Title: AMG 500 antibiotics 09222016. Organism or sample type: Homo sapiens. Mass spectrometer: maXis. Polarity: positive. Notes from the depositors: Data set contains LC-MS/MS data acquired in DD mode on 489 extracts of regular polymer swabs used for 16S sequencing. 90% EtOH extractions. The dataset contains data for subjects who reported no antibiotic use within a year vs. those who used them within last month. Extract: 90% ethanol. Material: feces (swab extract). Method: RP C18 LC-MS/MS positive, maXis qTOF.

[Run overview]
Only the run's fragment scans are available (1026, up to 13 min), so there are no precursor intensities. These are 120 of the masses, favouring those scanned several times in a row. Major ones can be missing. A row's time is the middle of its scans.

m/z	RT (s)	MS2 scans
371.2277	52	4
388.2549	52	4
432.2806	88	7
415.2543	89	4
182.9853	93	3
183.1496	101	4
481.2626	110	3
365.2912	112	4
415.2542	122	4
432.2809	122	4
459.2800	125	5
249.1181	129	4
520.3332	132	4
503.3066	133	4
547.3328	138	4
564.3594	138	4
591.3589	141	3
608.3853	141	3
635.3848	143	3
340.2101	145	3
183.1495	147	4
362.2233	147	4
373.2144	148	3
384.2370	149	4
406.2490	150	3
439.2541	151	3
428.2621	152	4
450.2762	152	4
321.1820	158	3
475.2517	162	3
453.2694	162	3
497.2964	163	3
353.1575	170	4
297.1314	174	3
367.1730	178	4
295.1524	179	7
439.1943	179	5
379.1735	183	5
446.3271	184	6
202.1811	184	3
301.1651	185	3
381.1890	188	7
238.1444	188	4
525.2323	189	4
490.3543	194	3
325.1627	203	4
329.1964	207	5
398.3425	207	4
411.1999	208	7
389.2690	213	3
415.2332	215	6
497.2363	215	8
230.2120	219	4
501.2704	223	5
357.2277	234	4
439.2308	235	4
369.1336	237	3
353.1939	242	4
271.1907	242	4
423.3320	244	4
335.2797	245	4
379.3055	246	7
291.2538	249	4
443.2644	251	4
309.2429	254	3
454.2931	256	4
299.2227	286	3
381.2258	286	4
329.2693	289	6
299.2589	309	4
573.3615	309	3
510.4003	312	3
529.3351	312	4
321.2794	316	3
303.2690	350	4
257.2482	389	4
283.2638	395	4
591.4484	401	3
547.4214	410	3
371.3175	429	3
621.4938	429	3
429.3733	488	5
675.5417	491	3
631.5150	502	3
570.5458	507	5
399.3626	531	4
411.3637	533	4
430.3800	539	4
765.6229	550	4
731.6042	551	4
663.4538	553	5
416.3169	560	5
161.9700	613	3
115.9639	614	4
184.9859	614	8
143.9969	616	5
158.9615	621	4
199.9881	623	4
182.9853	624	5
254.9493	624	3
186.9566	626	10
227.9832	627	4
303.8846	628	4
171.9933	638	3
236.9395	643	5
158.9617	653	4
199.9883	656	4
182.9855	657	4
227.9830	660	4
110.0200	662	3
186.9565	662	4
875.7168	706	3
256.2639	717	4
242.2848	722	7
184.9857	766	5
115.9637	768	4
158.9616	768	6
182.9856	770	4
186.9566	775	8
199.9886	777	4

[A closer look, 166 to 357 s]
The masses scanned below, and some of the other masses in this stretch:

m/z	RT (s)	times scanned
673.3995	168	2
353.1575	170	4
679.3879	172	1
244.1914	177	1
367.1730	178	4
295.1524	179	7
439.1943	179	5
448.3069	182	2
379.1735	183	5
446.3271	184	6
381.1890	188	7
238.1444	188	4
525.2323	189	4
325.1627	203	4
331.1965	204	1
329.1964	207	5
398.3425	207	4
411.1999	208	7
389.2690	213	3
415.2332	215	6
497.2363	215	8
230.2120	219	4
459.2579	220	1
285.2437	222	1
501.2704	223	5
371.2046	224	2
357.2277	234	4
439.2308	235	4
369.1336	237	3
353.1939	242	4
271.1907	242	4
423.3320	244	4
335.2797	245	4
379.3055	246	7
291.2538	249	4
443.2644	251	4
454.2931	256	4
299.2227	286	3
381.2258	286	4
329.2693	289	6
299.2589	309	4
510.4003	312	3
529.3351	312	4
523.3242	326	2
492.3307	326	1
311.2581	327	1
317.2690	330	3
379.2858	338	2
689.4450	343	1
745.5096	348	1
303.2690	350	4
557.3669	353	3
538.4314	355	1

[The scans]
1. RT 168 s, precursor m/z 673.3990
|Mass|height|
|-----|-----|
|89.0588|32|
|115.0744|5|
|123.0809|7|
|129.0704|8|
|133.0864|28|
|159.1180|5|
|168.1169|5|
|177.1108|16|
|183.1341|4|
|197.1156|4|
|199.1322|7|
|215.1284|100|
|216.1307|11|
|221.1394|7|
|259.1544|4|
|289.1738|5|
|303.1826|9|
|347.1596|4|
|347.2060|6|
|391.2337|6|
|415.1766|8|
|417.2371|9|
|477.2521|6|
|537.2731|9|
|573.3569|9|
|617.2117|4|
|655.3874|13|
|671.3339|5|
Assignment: Tentative composition C31H61O15+. (p = 0.55).
Structure candidates for C31H60O15 [M+H]+, most likely first: C#CCOCCOCCOCCOCCOCCOCCOCCOCCOCCOCCOCCOCCOCCOCCO (0.14); none of these (0.86)
Peaks: 89.0588 C4H9O2+; 115.0744 C6H11O2+; 123.0809 C8H11O+; 129.0704 C10H9+; 133.0864 C6H13O3+; 199.1322 C11H19O3+; 215.1284 C11H19O4+; 221.1394 C10H21O5+; 259.1544 C13H23O5+; 347.2060 C17H31O7+; 391.2337 C19H35O8+; 477.2521 C19H41O13+; 537.2731 C21H45O15+; 655.3874 C31H59O14+ (loss of H2O)

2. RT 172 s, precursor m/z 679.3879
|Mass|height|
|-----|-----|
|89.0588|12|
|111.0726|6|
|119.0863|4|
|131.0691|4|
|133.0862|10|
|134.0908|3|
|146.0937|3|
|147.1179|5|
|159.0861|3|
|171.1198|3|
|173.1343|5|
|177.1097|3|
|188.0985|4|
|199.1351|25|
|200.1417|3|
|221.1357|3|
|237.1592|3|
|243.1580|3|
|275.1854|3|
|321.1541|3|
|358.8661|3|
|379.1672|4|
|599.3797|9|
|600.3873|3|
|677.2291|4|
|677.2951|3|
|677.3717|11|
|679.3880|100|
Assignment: Fragments with one fitting formula: 133.0862 C6H13O3+, 119.0863 C9H11+, 89.0588 C4H9O2+. Often a marker: 133.0862 (polyethylene glycol unit), 89.0588 (polyethylene glycol unit); isomers are possible. Formula: undetermined. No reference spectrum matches.

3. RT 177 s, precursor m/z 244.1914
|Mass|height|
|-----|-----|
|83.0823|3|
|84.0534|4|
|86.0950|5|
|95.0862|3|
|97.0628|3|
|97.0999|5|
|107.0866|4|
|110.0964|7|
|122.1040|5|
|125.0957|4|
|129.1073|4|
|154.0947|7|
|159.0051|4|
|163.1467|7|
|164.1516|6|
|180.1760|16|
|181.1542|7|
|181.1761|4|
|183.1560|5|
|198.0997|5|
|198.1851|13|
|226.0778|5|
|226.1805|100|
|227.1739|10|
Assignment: Likely N-Undecanoylglycine, CCCCCCCCCCC(=O)NCC(=O)O or a close isomer (C13H25NO3, [M+H]+). (p = 0.77).
Peaks: 110.0964 C7H12N+; 125.0957 C8H13O+; 198.1851 C12H24NO+ (loss of CH2O2); 226.1805 C13H24NO2+ (loss of H2O)

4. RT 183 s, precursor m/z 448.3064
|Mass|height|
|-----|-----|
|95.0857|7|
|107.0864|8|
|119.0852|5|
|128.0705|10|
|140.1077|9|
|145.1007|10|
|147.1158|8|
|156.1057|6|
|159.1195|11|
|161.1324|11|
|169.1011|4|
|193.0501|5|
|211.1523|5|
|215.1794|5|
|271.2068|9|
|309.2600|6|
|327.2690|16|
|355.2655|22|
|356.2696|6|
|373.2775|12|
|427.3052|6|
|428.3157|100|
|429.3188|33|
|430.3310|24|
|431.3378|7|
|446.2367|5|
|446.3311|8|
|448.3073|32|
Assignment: Fragments with one fitting formula: 161.1324 C12H17+, 145.1007 C11H13+, 140.1077 C8H14NO+, 107.0864 C8H11+, 95.0857 C7H11+. Formula: undetermined. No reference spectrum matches.

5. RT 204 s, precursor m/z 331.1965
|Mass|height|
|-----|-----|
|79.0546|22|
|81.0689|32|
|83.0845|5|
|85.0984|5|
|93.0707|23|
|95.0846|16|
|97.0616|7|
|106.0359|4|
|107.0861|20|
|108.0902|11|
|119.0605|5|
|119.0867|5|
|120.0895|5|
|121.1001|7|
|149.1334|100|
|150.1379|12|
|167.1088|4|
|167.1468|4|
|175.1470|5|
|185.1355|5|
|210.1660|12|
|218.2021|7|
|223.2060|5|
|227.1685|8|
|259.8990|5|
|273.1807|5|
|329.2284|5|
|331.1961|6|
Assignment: Fragments with one fitting formula: 149.1334 C11H17+, 107.0861 C8H11+, 93.0707 C7H9+, 79.0546 C6H7+. Formula: undetermined. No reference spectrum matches.

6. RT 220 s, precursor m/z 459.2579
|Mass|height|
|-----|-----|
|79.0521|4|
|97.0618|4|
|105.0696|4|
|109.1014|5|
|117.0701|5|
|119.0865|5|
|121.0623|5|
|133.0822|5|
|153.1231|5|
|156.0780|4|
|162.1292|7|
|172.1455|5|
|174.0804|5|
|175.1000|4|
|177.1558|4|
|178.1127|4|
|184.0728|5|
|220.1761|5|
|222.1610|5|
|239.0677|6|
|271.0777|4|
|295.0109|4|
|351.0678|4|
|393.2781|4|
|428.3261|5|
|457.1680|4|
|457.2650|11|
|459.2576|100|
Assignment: Fragments with one fitting formula: 117.0701 C9H9+, 109.1014 C8H13+, 105.0696 C8H9+. Formula: undetermined. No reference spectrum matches.

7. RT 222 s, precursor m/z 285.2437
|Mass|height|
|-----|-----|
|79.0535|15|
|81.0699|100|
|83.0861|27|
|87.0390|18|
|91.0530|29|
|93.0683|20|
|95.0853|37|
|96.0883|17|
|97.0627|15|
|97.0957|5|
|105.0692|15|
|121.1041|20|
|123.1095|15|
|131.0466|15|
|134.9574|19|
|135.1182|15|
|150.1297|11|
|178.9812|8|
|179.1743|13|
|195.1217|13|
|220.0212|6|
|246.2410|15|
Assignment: The ion is C17H33O3+.

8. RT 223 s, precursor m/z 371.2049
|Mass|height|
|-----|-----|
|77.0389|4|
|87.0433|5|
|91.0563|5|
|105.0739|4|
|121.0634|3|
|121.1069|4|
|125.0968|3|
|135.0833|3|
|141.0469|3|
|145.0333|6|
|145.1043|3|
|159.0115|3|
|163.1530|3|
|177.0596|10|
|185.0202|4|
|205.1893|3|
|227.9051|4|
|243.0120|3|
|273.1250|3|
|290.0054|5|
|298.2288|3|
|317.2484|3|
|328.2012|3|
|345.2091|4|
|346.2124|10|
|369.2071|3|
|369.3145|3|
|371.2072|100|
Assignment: Fragments with one fitting formula: 125.0968 C8H13O+, 87.0433 C4H7O2+, 77.0389 C6H5+. Formula: undetermined. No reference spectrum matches.

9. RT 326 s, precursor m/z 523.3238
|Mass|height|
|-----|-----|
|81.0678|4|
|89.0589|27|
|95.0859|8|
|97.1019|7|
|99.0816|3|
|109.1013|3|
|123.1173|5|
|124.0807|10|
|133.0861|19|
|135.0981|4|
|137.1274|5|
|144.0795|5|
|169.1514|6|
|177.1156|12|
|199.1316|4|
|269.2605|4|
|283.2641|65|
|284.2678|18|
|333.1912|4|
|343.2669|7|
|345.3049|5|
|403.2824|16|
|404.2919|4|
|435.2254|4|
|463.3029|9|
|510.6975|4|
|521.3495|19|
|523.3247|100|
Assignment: Losses from the precursor: C2H4O2 to 463.3029. Fragments with one fitting formula: 123.1173 C9H15+, 109.1013 C8H13+, 97.1019 C7H13+, 95.0859 C7H11+, 89.0589 C4H9O2+. Often a marker: 89.0589 (polyethylene glycol unit); isomers are possible. Formula: undetermined. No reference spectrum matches.

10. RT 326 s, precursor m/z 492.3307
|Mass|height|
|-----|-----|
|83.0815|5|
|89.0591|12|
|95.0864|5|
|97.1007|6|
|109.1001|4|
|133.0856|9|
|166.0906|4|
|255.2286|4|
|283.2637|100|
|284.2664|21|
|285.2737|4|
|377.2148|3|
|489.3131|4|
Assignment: Fragments with one fitting formula: 97.1007 C7H13+, 89.0591 C4H9O2+. Formula: undetermined. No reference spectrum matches.

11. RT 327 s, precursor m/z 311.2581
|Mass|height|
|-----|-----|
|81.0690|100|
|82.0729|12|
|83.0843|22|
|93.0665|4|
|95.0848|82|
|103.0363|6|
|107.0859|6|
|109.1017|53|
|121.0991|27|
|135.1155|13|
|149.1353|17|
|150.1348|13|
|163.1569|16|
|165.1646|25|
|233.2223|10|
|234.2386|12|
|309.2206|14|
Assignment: The ion is C19H35O3+. A better scan would help confirm this. (p = 0.97).
Peaks: 81.0690 C6H9+; 95.0848 C7H11+; 107.0859 C8H11+; 109.1017 C8H13+; 165.1646 C12H21+

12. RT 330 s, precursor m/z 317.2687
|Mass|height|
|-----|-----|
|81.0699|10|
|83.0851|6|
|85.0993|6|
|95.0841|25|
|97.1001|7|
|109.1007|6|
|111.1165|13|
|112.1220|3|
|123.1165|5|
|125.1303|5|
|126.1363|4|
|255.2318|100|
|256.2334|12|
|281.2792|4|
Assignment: Likely 2-(2-hydroxyethoxy)ethyl tetradecanoate, CCCCCCCCCCCCCC(=O)OCCOCCO or a close isomer (C18H36O4, [M+H]+). (p = 0.72).
Peaks: 81.0699 C6H9+; 83.0851 C6H11+; 97.1001 C7H13+; 109.1007 C8H13+; 111.1165 C8H15+; 123.1165 C9H15+; 255.2318 C16H31O2+ (loss of C2H6O2)

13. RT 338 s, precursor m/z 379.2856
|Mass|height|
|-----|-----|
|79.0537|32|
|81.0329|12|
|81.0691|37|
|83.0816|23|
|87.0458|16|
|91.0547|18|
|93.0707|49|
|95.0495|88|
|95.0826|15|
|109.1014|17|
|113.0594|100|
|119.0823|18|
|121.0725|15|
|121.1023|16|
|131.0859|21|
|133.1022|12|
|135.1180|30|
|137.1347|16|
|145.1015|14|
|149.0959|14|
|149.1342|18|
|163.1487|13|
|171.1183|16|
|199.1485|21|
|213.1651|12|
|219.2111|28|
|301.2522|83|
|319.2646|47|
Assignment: Likely formula C23H38O4 ([M+H]+, ion C23H39O4+). (p = 0.83).
Structure candidates for C23H38O4 [M+H]+, most likely first: Persenone A, CCCCCC=CCC=CCCCCCC=CC(=O)CC(O)COC(C)=O (0.51); none of these (0.49)
Peaks: 79.0537 C6H7+; 81.0329 C5H5O+; 81.0691 C6H9+; 91.0547 C7H7+; 93.0707 C7H9+; 95.0495 C6H7O+; 109.1014 C8H13+; 113.0594 C6H9O2+; 131.0859 C10H11+; 145.1015 C11H13+; 149.0959 C10H13O+; 163.1487 C12H19+; 199.1485 C15H19+; 219.2111 C16H27+; 301.2522 C21H33O+ (loss of C2H6O3); 319.2646 C21H35O2+ (loss of C2H4O2)

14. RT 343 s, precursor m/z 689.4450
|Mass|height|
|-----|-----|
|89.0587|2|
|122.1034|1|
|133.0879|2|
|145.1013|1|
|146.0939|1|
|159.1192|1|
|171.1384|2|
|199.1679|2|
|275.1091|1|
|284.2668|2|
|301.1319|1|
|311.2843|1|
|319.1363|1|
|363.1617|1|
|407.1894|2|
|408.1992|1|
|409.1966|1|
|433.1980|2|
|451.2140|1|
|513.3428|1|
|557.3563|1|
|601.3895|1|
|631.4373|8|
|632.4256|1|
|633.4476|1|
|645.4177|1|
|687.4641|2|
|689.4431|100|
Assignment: [M+Na]+ of C34H66O12; a weak lead is CCCCCCCCCCCCCCCC(=O)OCCOCCOCCOCCOCCOCCOCCOCCOCC(=O)O or something close to it. A better scan would help confirm this. (p = 0.68).
Peaks: 89.0587 C4H9O2+; 145.1013 C11H13+; 171.1384 C10H19O2+; 199.1679 C12H23O2+; 275.1091 C10H20NaO7+; 319.1363 C12H24NaO8+; 363.1617 C14H28NaO9+; 451.2140 C18H36NaO11+; 513.3428 C26H50NaO8+; 557.3563 C26H53O12+; 601.3895 C30H58NaO10+ (loss of C4H8O2); 689.4431 C34H66NaO12+ (precursor)

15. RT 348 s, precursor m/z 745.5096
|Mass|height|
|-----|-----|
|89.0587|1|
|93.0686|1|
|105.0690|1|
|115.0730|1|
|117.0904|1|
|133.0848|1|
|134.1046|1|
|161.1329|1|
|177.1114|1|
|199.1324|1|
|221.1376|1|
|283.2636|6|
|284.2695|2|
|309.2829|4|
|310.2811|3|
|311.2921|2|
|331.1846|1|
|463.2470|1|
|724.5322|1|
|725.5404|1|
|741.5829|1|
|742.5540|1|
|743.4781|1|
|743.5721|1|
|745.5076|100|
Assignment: Tentative composition C38H74NaO12+.

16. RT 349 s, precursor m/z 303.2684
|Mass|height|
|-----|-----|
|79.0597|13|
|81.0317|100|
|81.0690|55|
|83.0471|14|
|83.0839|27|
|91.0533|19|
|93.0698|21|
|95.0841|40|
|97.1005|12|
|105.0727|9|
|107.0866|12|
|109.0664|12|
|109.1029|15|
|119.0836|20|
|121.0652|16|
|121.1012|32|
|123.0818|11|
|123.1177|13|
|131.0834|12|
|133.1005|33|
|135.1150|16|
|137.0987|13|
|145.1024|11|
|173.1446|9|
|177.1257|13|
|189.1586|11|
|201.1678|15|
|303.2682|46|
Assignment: Tentative composition C21H35O+. A better scan would help confirm this.

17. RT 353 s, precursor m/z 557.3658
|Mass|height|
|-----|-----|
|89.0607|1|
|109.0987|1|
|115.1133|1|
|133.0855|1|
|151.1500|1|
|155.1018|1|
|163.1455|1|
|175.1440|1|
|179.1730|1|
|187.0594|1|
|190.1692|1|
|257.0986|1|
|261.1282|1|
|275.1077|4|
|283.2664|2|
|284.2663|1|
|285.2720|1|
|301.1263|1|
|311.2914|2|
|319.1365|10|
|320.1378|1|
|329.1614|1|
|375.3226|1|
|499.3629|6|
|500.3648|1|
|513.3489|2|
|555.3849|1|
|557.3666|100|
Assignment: [M+Na]+ of C28H54O9; a weak lead is CCCCCCCCCCCCCCCC(=O)OCCOCCOCCOCCOCCOCC(=O)O or something close to it. (p = 0.70).
Peaks: 89.0607 C4H9O2+; 133.0855 C6H13O3+; 187.0594 C8H11O5+; 257.0986 C10H18NaO6+; 375.3226 C23H44NaO2+; 557.3666 C28H54NaO9+ (precursor)

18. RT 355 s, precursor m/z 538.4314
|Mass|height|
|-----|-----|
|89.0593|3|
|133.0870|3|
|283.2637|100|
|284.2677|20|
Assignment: Likely CCCCCCCCCCCCCCCC(=O)OCCOCCOCCOCCOCCOCCO or a close isomer (C28H56O8, [M+NH4]+). (p = 0.72). Likely class: Fatty Acyls.
Peaks: 283.2637 C18H35O2+

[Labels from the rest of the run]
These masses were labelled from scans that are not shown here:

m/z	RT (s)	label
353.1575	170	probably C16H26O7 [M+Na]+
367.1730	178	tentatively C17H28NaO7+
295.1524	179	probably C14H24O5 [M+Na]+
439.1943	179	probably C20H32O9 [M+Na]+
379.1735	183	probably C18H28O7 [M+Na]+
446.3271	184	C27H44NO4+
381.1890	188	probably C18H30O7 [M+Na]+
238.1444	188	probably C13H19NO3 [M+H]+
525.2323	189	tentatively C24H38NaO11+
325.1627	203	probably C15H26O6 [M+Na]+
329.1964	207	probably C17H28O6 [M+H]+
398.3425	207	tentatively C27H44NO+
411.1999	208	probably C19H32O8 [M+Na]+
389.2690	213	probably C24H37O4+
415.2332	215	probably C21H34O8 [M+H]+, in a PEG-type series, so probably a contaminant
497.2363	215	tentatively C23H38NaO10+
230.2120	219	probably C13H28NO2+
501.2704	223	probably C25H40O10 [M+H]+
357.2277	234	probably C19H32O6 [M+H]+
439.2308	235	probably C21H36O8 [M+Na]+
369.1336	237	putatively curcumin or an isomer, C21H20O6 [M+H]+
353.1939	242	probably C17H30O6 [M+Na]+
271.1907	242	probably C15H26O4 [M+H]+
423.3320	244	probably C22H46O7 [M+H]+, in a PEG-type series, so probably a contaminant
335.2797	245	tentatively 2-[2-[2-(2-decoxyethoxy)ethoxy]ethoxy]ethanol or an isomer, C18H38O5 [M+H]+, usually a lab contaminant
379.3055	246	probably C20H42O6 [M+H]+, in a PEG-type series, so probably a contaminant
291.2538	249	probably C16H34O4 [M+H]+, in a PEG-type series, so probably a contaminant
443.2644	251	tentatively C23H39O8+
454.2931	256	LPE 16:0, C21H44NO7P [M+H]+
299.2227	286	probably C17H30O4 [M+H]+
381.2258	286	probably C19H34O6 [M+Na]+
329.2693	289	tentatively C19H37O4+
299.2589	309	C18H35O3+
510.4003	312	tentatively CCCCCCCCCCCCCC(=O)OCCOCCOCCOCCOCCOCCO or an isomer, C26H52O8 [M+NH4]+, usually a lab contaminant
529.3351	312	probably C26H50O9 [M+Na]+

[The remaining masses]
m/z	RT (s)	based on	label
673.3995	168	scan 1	tentatively C31H61O15+
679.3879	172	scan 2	unknown
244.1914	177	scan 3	likely N-Undecanoylglycine or an isomer, C13H25NO3 [M+H]+
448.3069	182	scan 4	unknown
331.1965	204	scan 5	unknown
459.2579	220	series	likely a PEG-type polymer or detergent, in a series 44.026 Da apart in neutral mass
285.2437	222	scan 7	probably C17H33O3+
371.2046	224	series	likely a PEG-type polymer or detergent, in a series 44.026 Da apart in neutral mass
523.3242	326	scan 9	unknown
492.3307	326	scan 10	unknown
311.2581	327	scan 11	probably C19H35O3+
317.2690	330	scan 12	likely 2-(2-hydroxyethoxy)ethyl tetradecanoate or an isomer, C18H36O4 [M+H]+, usually a lab contaminant
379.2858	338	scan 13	probably C23H38O4 [M+H]+
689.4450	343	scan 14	tentatively CCCCCCCCCCCCCCCC(=O)OCCOCCOCCOCCOCCOCCOCCOCCOCC(=O)O or an isomer, C34H66O12 [M+Na]+, usually a lab contaminant
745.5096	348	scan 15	tentatively C38H74NaO12+
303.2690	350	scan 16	tentatively C21H35O+
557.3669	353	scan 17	tentatively CCCCCCCCCCCCCCCC(=O)OCCOCCOCCOCCOCCOCC(=O)O or an isomer, C28H54O9 [M+Na]+, usually a lab contaminant
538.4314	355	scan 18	likely CCCCCCCCCCCCCCCC(=O)OCCOCCOCCOCCOCCOCCO or an isomer, C28H56O8 [M+NH4]+, usually a lab contaminant